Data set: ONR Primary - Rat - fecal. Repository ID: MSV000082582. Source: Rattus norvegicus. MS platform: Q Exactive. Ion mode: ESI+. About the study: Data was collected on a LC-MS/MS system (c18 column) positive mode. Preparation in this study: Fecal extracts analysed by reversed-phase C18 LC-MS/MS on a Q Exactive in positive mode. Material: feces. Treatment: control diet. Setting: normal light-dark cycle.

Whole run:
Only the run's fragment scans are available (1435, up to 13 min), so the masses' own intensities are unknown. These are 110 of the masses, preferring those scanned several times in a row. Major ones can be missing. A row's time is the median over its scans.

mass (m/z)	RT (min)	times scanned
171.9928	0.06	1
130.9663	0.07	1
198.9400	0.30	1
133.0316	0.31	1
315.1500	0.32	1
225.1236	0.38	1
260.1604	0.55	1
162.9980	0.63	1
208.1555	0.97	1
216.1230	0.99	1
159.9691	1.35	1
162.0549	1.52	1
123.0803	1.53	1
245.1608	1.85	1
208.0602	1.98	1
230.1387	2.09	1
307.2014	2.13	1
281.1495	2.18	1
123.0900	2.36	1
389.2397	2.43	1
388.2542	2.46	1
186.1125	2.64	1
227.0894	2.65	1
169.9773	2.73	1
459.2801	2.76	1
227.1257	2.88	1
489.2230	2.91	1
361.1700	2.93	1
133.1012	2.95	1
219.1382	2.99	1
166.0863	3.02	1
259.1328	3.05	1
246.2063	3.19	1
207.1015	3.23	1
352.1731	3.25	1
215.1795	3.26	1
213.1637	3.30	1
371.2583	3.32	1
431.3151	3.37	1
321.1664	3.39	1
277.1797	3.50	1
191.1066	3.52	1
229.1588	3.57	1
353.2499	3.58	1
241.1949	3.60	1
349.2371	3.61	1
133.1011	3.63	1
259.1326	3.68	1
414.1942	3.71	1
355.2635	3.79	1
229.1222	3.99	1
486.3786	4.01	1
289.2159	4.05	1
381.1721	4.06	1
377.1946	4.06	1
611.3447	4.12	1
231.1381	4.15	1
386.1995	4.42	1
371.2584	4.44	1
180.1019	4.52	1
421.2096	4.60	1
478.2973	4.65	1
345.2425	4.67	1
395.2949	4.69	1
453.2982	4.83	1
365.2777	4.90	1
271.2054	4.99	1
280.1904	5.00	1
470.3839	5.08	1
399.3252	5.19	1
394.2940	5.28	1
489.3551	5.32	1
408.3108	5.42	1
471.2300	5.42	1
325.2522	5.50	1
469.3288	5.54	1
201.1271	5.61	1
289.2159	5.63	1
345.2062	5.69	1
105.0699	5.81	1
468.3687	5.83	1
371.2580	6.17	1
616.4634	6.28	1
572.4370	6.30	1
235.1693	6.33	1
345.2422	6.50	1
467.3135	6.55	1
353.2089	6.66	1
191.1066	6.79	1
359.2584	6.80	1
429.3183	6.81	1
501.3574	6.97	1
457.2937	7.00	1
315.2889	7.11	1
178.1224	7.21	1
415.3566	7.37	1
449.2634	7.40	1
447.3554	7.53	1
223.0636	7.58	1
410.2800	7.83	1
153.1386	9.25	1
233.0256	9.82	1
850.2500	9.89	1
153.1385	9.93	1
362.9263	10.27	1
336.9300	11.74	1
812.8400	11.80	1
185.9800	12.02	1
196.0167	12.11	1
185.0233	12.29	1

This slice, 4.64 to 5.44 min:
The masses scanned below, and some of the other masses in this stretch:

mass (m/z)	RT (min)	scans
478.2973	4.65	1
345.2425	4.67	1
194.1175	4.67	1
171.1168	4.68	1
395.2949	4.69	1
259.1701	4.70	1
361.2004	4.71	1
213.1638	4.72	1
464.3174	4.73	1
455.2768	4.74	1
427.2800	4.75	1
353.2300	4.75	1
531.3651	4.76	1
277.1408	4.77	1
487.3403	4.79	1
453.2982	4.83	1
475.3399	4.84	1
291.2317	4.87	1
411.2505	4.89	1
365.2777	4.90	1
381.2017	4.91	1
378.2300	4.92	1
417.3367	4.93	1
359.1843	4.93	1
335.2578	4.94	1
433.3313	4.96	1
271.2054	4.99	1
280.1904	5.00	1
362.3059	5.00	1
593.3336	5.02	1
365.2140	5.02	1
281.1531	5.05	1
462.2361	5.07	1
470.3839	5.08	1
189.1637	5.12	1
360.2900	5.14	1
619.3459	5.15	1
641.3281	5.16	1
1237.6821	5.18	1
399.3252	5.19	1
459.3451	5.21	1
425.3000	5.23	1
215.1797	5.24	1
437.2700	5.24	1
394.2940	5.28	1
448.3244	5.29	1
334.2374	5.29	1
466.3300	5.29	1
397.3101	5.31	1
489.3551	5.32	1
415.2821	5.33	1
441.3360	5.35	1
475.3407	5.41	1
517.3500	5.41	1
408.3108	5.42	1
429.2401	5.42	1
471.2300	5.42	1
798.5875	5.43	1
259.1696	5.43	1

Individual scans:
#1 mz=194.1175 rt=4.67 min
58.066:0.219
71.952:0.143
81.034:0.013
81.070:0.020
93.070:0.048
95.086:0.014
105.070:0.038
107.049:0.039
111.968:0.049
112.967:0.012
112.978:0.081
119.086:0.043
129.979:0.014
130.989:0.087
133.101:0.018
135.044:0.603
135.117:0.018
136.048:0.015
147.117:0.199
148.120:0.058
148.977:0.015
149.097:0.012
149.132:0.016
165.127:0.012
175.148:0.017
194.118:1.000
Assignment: Ion C11H16NO2+, likely [M]+ of C11H16NO2; structure open. Confidence 0.78.
Peak formulas, by exact mass:
58.066: C3H8N+ (C8H8O2 lost)
93.070: C7H9+ (C4H7NO2 lost)
105.070: C8H9+ (C3H7NO2 lost)
107.049: C7H7O+ (C4H9NO lost)
119.086: C9H11+ (C2H5NO2 lost)
135.044: C8H7O2+ (C3H9N lost)
194.118: C11H16NO2+ (precursor)
Ranked candidates for C11H16NO2 [M]+:
(4-carboxyphenyl)methyl-trimethylazanium, C[N+](C)(C)Cc1ccc(C(=O)O)cc1: 0.48
(3-carboxyphenyl)methyl-trimethylazanium, C[N+](C)(C)Cc1cccc(C(=O)O)c1: 0.03
other: 0.49

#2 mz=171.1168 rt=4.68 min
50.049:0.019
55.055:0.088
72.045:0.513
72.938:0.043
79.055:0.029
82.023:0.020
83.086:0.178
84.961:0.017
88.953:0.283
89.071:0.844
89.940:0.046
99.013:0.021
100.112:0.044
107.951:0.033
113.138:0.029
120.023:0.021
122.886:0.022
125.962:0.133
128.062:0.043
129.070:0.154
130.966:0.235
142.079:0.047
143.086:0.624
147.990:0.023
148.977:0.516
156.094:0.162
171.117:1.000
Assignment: Ion formula C13H15+; adduct and structure open. A better scan would help confirm this.

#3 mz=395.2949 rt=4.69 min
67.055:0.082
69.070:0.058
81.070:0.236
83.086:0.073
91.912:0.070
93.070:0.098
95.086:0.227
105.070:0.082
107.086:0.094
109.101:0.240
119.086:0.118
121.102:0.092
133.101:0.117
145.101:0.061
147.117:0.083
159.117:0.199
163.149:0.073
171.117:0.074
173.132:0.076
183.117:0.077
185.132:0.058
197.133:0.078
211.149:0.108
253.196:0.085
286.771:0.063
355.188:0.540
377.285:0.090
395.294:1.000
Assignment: Ion formula C27H39O2+; adduct and structure open. Confidence 0.93.
Peak formulas, by exact mass:
67.055: C5H7+
69.070: C5H9+
81.070: C6H9+
83.086: C6H11+
93.070: C7H9+
95.086: C7H11+
105.070: C8H9+
107.086: C8H11+
109.101: C8H13+
119.086: C9H11+
121.102: C9H13+
133.101: C10H13+
145.101: C11H13+
147.117: C11H15+
159.117: C12H15+
163.149: C12H19+
171.117: C13H15+
183.117: C14H15+
185.132: C14H17+
197.133: C15H17+ (C12H22O2 lost)
211.149: C16H19+ (C11H20O2 lost)
253.196: C19H25+ (C8H14O2 lost)
377.285: C27H37O+ (H2O lost)
395.294: C27H39O2+ (precursor)
Ranked candidates:
Calcipotriol, C=C1C(=CC=C2CCCC3(C)C2CCC3C(C)C=CC(O)C2CC2)CC(O)CC1O as [M+H-H2O]+: 0.15
CC1=C(CCC(C)CO)OC2CC3C4CCC5CC(O)CCC5(C)C4CC(=O)C3(C)C12 as [M+H-2H2O]+: 0.05
other: 0.80

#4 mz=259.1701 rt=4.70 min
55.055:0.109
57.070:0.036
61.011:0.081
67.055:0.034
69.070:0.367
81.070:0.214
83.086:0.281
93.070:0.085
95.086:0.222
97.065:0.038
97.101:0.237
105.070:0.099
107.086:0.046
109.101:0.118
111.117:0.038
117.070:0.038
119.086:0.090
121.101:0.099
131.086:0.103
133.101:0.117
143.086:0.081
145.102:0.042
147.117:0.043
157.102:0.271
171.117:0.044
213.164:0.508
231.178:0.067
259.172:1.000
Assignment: Precursor loses CH2O2 to 213.164. Candidate ion formulas, none certain: C17H23O2+, score 0.87. If C17H23O2+: fragments: 213.164 C16H21+, 171.117 C13H15+, 157.102 C12H13+, 147.117 C11H15+, 145.102 C11H13+, 143.086 C11H11+, 133.101 C10H13+, 131.086 C10H11+, 121.101 C9H13+, 119.086 C9H11+, 117.070 C9H9+, 111.117 C8H15+, 109.101 C8H13+, 107.086 C8H11+, 105.070 C8H9+, 97.101 C7H13+, 97.065 C6H9O+, 95.086 C7H11+, 93.070 C7H9+, 83.086 C6H11+, 81.070 C6H9+, 69.070 C5H9+, 67.055 C5H7+, 57.070 C4H9+, 55.055 C4H7+. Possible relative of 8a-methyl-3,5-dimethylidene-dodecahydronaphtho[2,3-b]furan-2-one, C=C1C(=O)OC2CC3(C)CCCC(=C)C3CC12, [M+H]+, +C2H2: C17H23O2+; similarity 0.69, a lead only.

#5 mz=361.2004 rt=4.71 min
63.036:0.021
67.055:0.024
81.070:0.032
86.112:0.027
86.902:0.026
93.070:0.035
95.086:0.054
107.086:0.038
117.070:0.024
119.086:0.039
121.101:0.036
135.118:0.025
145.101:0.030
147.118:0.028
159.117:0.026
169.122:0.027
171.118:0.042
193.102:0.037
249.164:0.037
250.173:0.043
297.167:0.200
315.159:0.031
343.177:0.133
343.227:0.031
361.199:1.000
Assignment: Precursor loses C2H6O to 315.159. Low-mass fragments fit 171.118 C13H15+, 159.117 C12H15+, 145.101 C11H13+, 135.118 C10H15+, 121.101 C9H13+, 119.086 C9H11+, 117.070 C9H9+, 107.086 C8H11+, 95.086 C7H11+, 93.070 C7H9+, 81.070 C6H9+, 67.055 C5H7+.

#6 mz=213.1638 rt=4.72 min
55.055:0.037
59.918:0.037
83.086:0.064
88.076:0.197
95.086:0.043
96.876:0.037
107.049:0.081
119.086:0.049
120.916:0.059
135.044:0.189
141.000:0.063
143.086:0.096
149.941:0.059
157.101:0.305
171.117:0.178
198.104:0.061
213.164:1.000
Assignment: Ion formula C16H21+; adduct and structure open. A better scan would help confirm this.

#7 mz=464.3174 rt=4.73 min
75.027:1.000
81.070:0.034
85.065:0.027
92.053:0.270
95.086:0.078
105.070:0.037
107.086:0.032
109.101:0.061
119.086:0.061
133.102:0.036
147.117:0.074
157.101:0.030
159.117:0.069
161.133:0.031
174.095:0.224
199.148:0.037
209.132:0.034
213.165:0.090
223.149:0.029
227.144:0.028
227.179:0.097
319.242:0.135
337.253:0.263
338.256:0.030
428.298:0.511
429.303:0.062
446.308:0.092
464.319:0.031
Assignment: [M+H-H2O]+ of C27H47NO4S; best candidate, uncertain: CSCCNC(=O)CCC(C)C1CCC2C3C(O)CC4CC(O)CCC4(C)C3CC(O)C12C. Confidence 0.58. Class: Steroids and steroid derivatives.
Peak formulas, by exact mass:
75.027: C3H7S+
92.053: C3H10NS+
95.086: C7H11+
109.101: C8H13+
119.086: C9H11+
147.117: C11H15+
159.117: C12H15+
174.095: C8H16NOS+
213.165: C16H21+
227.179: C17H23+
319.242: C24H31+
337.253: C24H33O+
428.298: C27H42NOS+ (2 H2O lost)
446.308: C27H44NO2S+ (H2O lost)
464.319: C27H46NO3S+ (precursor)
Ranked candidates for C27H47NO4S [M+H-H2O]+:
CSCCNC(=O)CCC(C)C1CCC2C3C(O)CC4CC(O)CCC4(C)C3CC(O)C12C: 0.58
CSCCNC(=O)CCC(C)C1CCC2C3C(O)C(O)C4CC(O)CCC4(C)C3CCC12C: 0.09
other: 0.33

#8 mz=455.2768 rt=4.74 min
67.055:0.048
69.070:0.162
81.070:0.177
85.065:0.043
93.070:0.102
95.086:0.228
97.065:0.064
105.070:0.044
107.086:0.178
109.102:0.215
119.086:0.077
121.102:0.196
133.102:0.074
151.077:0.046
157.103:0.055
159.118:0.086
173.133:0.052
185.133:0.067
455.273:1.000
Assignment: Candidate ion formulas, none certain: C21H44O8P+, score 0.63; C28H39O5+, score 0.11. Top candidate: [M+H]+ of C21H43O8P. If C21H44O8P+: peaks explained: 185.133 C14H17+, 173.133 C13H17+, 159.118 C12H15+, 133.102 C10H13+, 121.102 C9H13+, 119.086 C9H11+, 109.102 C8H13+, 107.086 C8H11+, 105.070 C8H9+, 97.065 C6H9O+, 95.086 C7H11+, 93.070 C7H9+, 85.065 C5H9O+, 81.070 C6H9+, 69.070 C5H9+, 67.055 C5H7+.

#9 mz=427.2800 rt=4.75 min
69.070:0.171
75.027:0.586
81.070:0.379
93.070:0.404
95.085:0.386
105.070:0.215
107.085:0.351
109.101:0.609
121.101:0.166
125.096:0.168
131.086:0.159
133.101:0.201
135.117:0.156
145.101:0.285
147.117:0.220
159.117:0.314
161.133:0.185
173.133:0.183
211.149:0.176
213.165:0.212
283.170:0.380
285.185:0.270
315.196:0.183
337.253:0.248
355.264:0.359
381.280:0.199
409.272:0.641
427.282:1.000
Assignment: Low-mass fragments fit 173.133 C13H17+, 161.133 C12H17+, 159.117 C12H15+, 147.117 C11H15+, 145.101 C11H13+, 135.117 C10H15+, 133.101 C10H13+, 131.086 C10H11+, 125.096 C8H13O+, 121.101 C9H13+, 109.101 C8H13+, 107.085 C8H11+, 105.070 C8H9+, 95.085 C7H11+, 93.070 C7H9+, 81.070 C6H9+, 69.070 C5H9+.

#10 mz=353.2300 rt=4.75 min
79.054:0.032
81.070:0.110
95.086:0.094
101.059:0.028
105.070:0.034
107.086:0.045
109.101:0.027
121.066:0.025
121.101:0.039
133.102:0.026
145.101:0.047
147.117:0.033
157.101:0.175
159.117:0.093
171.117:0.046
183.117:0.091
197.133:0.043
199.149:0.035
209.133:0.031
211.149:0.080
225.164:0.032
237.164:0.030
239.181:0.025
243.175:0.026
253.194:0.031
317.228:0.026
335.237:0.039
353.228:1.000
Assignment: Low-mass fragments fit 171.117 C13H15+, 159.117 C12H15+, 157.101 C12H13+, 147.117 C11H15+, 145.101 C11H13+, 121.101 C9H13+, 121.066 C8H9O+, 109.101 C8H13+, 107.086 C8H11+, 105.070 C8H9+, 95.086 C7H11+, 81.070 C6H9+, 79.054 C6H7+. Candidate ion formulas, none certain: C24H33S+, score 0.24. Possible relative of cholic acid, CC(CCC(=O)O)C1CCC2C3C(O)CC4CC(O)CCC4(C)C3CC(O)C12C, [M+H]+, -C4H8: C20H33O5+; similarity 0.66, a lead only.

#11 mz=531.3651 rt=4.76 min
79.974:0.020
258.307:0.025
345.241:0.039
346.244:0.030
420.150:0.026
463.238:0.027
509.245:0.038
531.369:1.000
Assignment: Best ion formula, uncertain: C30H52NaO6+.

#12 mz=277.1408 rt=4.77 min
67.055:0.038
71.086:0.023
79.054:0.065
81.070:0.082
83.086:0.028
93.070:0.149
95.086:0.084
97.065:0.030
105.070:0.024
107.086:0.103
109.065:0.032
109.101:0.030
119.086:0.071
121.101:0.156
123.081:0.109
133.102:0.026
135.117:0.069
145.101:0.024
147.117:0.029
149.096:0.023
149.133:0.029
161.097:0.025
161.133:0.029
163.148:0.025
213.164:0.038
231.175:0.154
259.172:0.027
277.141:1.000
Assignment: Ion C14H22NaO4+, likely [M+Na]+ of C14H22O4; structure open. Confidence 0.79.
Peak formulas, by exact mass:
67.055: C5H7+
71.086: C5H11+
79.054: C6H7+ (C8H15NaO4 lost)
81.070: C6H9+ (C8H13NaO4 lost)
83.086: C6H11+ (C8H11NaO4 lost)
93.070: C7H9+ (C7H13NaO4 lost)
95.086: C7H11+ (C7H11NaO4 lost)
97.065: C6H9O+ (C8H13NaO3 lost)
105.070: C8H9+ (C6H13NaO4 lost)
107.086: C8H11+ (C6H11NaO4 lost)
109.065: C7H9O+ (C7H13NaO3 lost)
109.101: C8H13+ (C6H9NaO4 lost)
119.086: C9H11+ (C5H11NaO4 lost)
121.101: C9H13+ (C5H9NaO4 lost)
123.081: C8H11O+ (C6H11NaO3 lost)
133.102: C10H13+ (C4H9NaO4 lost)
135.117: C10H15+ (C4H7NaO4 lost)
145.101: C11H13+
147.117: C11H15+ (C3H7NaO4 lost)
149.096: C10H13O+ (C4H9NaO3 lost)
149.133: C11H17+ (C3H5NaO4 lost)
161.097: C11H13O+
161.133: C12H17+ (C2H5NaO4 lost)
163.148: C12H19+ (C2H3NaO4 lost)
277.141: C14H22NaO4+ (precursor)

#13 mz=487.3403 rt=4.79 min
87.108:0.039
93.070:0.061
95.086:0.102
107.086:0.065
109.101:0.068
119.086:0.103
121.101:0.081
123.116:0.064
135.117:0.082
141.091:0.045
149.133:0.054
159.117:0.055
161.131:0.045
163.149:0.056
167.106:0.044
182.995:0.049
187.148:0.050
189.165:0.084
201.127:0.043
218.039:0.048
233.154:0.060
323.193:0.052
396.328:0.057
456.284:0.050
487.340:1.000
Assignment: Best ion formula, uncertain: C30H47O5+. Confidence 0.59.
Peak formulas, by exact mass:
93.070: C7H9+
95.086: C7H11+
107.086: C8H11+
109.101: C8H13+
119.086: C9H11+
121.101: C9H13+
123.116: C9H15+
135.117: C10H15+
141.091: C8H13O2+
149.133: C11H17+
159.117: C12H15+
163.149: C12H19+
167.106: C10H15O2+
187.148: C14H19+
189.165: C14H21+
201.127: C14H17O+
233.154: C15H21O2+
487.340: C30H47O5+ (precursor)
Ranked candidates for C30H46O5 [M+H]+:
Quinovic acid, CC1CCC2(C(=O)O)CCC3(C(=O)O)C(=CCC4C5(C)CCC(O)C(C)(C)C5CCC43C)C2C1C: 0.13
other: 0.87

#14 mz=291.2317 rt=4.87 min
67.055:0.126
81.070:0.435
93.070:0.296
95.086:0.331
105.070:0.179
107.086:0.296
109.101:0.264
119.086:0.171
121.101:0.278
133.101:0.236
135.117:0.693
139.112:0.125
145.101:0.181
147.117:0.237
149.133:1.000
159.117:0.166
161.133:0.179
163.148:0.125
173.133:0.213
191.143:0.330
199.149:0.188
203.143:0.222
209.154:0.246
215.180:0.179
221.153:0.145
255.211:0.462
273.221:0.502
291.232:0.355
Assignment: Ion C19H31O2+, likely [M+H]+ of C19H30O2; structure open. Confidence 0.72.
Peak formulas, by exact mass:
67.055: C5H7+
81.070: C6H9+
93.070: C7H9+ (C12H22O2 lost)
95.086: C7H11+ (C12H20O2 lost)
105.070: C8H9+ (C11H22O2 lost)
107.086: C8H11+ (C11H20O2 lost)
109.101: C8H13+ (C11H18O2 lost)
119.086: C9H11+ (C10H20O2 lost)
121.101: C9H13+ (C10H18O2 lost)
133.101: C10H13+ (C9H18O2 lost)
135.117: C10H15+ (C9H16O2 lost)
139.112: C9H15O+ (C10H16O lost)
145.101: C11H13+ (C8H18O2 lost)
147.117: C11H15+ (C8H16O2 lost)
149.133: C11H17+ (C8H14O2 lost)
159.117: C12H15+ (C7H16O2 lost)
161.133: C12H17+ (C7H14O2 lost)
163.148: C12H19+ (C7H12O2 lost)
173.133: C13H17+ (C6H14O2 lost)
191.143: C13H19O+ (C6H12O lost)
203.143: C14H19O+ (C5H12O lost)
209.154: C13H21O2+ (C6H10 lost)
215.180: C16H23+ (C3H8O2 lost)
221.153: C14H21O2+ (C5H10 lost)
255.211: C19H27+ (2 H2O lost)
273.221: C19H29O+ (H2O lost)
291.232: C19H31O2+ (precursor)
Ranked candidates for C19H30O2 [M+H]+:
androst-5-en-3beta,17beta-diol, CC12CCC(O)CC1=CCC1C2CCC2(C)C(O)CCC12: 0.11
other: 0.89

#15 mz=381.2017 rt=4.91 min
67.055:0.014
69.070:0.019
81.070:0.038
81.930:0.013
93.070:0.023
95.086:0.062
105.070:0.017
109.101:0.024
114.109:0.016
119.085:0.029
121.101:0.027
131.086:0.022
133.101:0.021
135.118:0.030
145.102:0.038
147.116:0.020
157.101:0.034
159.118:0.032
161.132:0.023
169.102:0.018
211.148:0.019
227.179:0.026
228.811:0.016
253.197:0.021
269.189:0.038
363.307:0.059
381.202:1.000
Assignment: Low-mass fragments fit 169.102 C13H13+, 161.132 C12H17+, 159.118 C12H15+, 157.101 C12H13+, 147.116 C11H15+, 145.102 C11H13+, 135.118 C10H15+, 133.101 C10H13+, 131.086 C10H11+, 121.101 C9H13+, 119.085 C9H11+, 109.101 C8H13+, 105.070 C8H9+, 95.086 C7H11+, 93.070 C7H9+, 81.070 C6H9+, 69.070 C5H9+, 67.055 C5H7+.

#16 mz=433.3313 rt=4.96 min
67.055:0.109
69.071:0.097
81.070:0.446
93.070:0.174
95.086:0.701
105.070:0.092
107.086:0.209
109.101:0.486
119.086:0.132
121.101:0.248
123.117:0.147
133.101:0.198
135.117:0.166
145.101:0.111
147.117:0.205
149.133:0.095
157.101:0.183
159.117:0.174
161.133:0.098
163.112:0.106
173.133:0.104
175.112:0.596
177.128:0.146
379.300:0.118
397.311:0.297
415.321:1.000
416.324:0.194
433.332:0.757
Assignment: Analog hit: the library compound | CC(CCC(=O)O)C1CCC2C3CC(=O)C4CC(O)CCC4(C)C3CCC12C | [M+H]+ | delta +42.0470 | +C3H6. Ion C27H45O4+, neutral C27H44O4. The formula is firmer than the structure.
Peak formulas, by exact mass:
69.071: C5H9+
81.070: C6H9+
93.070: C7H9+
95.086: C7H11+
105.070: C8H9+
107.086: C8H11+
109.101: C8H13+
119.086: C9H11+
121.101: C9H13+
123.117: C9H15+
133.101: C10H13+
135.117: C10H15+
145.101: C11H13+
147.117: C11H15+
149.133: C11H17+
157.101: C12H13+
159.117: C12H15+
161.133: C12H17+
163.112: C11H15O+
173.133: C13H17+
175.112: C12H15O+
177.128: C12H17O+
379.300: C27H39O+ (3 H2O lost)
397.311: C27H41O2+ (2 H2O lost)
415.321: C27H43O3+ (H2O lost)
433.332: C27H45O4+ (precursor)

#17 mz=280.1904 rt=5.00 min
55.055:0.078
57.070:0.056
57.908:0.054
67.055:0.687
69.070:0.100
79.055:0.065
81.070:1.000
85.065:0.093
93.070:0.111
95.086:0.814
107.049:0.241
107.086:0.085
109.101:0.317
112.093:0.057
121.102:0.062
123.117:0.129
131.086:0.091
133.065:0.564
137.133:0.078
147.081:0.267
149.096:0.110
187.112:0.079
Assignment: Best ion formula, uncertain: C16H26NO3+. Confidence 0.82.
Peak formulas, by exact mass:
55.055: C4H7+
57.070: C4H9+
67.055: C5H7+
69.070: C5H9+
79.055: C6H7+
81.070: C6H9+ (C10H17NO3 lost)
85.065: C5H9O+ (C11H17NO2 lost)
93.070: C7H9+ (C9H17NO3 lost)
95.086: C7H11+ (C9H15NO3 lost)
107.049: C7H7O+ (C9H19NO2 lost)
107.086: C8H11+ (C8H15NO3 lost)
109.101: C8H13+ (C8H13NO3 lost)
121.102: C9H13+ (C7H13NO3 lost)
123.117: C9H15+ (C7H11NO3 lost)
131.086: C10H11+ (C6H15NO3 lost)
133.065: C9H9O+ (C7H17NO2 lost)
137.133: C10H17+ (C6H9NO3 lost)
147.081: C10H11O+ (C6H15NO2 lost)
149.096: C10H13O+ (C6H13NO2 lost)
187.112: C13H15O+

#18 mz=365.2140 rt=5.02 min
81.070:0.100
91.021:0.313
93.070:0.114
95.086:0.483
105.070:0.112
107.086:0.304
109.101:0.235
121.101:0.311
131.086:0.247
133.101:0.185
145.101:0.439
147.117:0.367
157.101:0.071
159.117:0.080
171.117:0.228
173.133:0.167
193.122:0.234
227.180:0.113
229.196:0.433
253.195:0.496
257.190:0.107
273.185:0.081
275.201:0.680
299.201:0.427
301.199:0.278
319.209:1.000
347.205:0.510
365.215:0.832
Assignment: Formula only (level 4): ion C21H33O3S+; adduct uncertain.
Peak formulas, by exact mass:
81.070: C6H9+
91.021: C3H7OS+
93.070: C7H9+
95.086: C7H11+
105.070: C8H9+
107.086: C8H11+
109.101: C8H13+
121.101: C9H13+
131.086: C10H11+
133.101: C10H13+
145.101: C11H13+
147.117: C11H15+
157.101: C12H13+
159.117: C12H15+
171.117: C13H15+ (C8H18O3S lost)
173.133: C13H17+ (C8H16O3S lost)
193.122: C12H17O2+ (C9H16OS lost)
227.180: C17H23+ (C4H10O3S lost)
229.196: C17H25+ (C4H8O3S lost)
253.195: C19H25+
257.190: C18H25O+ (C3H8O2S lost)
273.185: C18H25O2+ (C3H8OS lost)
275.201: C18H27O2+ (C3H6OS lost)
299.201: C20H27O2+
301.199: C20H29S+ (CH2O2 + H2O lost)
319.209: C20H31OS+ (CH2O2 lost)
347.205: C21H31O2S+ (H2O lost)
365.215: C21H33O3S+ (precursor)

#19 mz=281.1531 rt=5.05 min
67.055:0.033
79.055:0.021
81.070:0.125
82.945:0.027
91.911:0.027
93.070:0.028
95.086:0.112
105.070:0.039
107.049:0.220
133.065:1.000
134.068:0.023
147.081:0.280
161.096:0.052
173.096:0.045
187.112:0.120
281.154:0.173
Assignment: Ion formula C19H21O2+; adduct and structure open. Confidence 1.00.
Peak formulas, by exact mass:
81.070: C6H9+
95.086: C7H11+ (C12H10O2 lost)
107.049: C7H7O+ (C12H14O lost)
133.065: C9H9O+ (C10H12O lost)
147.081: C10H11O+ (C9H10O lost)
161.096: C11H13O+ (C8H8O lost)
173.096: C12H13O+ (C7H8O lost)
187.112: C13H15O+ (C6H6O lost)
281.154: C19H21O2+ (precursor)

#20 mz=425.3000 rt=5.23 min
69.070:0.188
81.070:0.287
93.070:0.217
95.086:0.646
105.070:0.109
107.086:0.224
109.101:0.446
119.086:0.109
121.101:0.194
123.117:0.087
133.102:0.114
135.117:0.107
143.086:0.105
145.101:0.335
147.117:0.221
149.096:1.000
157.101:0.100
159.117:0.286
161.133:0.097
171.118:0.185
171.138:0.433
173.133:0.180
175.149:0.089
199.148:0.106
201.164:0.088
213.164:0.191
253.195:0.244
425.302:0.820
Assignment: Low-mass fragments fit 173.133 C13H17+, 161.133 C12H17+, 159.117 C12H15+, 157.101 C12H13+, 149.096 C10H13O+, 147.117 C11H15+, 145.101 C11H13+, 143.086 C11H11+, 135.117 C10H15+, 133.102 C10H13+, 123.117 C9H15+, 121.101 C9H13+, 119.086 C9H11+, 109.101 C8H13+, 107.086 C8H11+, 105.070 C8H9+, 95.086 C7H11+, 93.070 C7H9+, 81.070 C6H9+, 69.070 C5H9+.

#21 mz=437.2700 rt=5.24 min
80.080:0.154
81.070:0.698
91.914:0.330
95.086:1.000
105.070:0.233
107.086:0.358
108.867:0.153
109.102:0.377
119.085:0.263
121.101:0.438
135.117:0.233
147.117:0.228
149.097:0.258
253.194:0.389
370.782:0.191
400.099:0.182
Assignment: Low-mass fragments fit 149.097 C10H13O+, 147.117 C11H15+, 135.117 C10H15+, 121.101 C9H13+, 119.085 C9H11+, 109.102 C8H13+, 107.086 C8H11+, 105.070 C8H9+, 95.086 C7H11+, 81.070 C6H9+. Candidate ion formulas, none certain: C28H37O4+, score 0.23; C29H33N4+, score 0.12. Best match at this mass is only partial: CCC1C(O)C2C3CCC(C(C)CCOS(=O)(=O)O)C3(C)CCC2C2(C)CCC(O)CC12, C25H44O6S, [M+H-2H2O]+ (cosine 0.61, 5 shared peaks).

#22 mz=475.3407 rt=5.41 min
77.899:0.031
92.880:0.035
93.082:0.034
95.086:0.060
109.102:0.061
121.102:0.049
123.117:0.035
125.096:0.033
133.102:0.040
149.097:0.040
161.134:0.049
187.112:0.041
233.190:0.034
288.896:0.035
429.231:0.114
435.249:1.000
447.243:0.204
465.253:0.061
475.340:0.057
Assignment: Low-mass fragments fit 109.102 C8H13+, 95.086 C7H11+.

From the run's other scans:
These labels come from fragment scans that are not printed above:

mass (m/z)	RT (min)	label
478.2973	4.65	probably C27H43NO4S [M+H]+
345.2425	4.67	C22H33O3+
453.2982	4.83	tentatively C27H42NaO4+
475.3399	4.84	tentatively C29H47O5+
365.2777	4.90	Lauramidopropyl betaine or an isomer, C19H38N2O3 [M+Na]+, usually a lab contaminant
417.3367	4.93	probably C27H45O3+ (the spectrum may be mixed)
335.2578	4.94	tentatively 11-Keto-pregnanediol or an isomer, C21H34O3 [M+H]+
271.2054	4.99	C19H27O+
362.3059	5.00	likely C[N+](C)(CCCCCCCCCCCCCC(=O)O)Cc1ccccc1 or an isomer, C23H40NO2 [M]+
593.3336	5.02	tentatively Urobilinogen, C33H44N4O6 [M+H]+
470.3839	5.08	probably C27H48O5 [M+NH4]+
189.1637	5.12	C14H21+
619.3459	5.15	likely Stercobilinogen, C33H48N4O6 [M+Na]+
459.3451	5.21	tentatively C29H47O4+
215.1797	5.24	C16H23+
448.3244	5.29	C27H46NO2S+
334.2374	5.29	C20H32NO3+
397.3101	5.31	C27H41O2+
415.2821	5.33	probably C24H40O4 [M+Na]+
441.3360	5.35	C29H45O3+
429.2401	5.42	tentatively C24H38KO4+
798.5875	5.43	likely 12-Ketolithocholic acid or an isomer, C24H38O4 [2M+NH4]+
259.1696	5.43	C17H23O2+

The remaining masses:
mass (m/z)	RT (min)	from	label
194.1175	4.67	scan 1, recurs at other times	probably C11H16NO2 [M]+ (perhaps background, or a peak's tail)
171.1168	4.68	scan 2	probably C13H15+
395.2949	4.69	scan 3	C27H39O2+
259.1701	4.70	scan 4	unknown
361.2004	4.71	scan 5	unknown
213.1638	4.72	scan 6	probably C16H21+
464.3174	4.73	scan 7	tentatively CSCCNC(=O)CCC(C)C1CCC2C3C(O)CC4CC(O)CCC4(C)C3CC(O)C12C, C27H47NO4S [M+H-H2O]+
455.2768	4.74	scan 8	unknown
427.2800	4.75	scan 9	unknown
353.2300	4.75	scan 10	unknown
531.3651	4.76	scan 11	tentatively C30H52NaO6+
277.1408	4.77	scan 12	probably C14H22O4 [M+Na]+
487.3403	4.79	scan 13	tentatively C30H47O5+
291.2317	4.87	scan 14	probably C19H30O2 [M+H]+
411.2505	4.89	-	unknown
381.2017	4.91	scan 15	unknown
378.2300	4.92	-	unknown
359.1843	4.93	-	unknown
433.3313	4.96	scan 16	probably C27H44O4 [M+H]+
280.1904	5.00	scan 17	tentatively C16H26NO3+
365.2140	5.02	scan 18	C21H33O3S+
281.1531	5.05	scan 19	C19H21O2+
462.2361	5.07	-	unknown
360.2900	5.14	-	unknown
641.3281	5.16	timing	probably [M+2Na-H]+ of the molecule that gives 619.3459 (likely Stercobilinogen)
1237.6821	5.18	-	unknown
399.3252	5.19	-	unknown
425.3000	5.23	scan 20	unknown
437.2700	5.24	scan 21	unknown
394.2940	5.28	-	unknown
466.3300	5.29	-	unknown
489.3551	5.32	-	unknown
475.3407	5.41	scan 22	unknown
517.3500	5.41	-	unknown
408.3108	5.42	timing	probably [M+NH4]+ of the molecule that gives 798.5875 (likely 12-Ketolithocholic acid or an isomer)
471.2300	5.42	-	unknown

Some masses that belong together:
- At 5.15 min, 2 masses probably come from one molecule, likely Stercobilinogen (C33H48N4O6): 619.3459 [M+Na]+ and 641.3281 [M+2Na-H]+.
- At 5.43 min, 2 masses probably come from one molecule, likely 12-Ketolithocholic acid or an isomer (C24H38O4): 798.5875 [2M+NH4]+ and 408.3108 [M+NH4]+.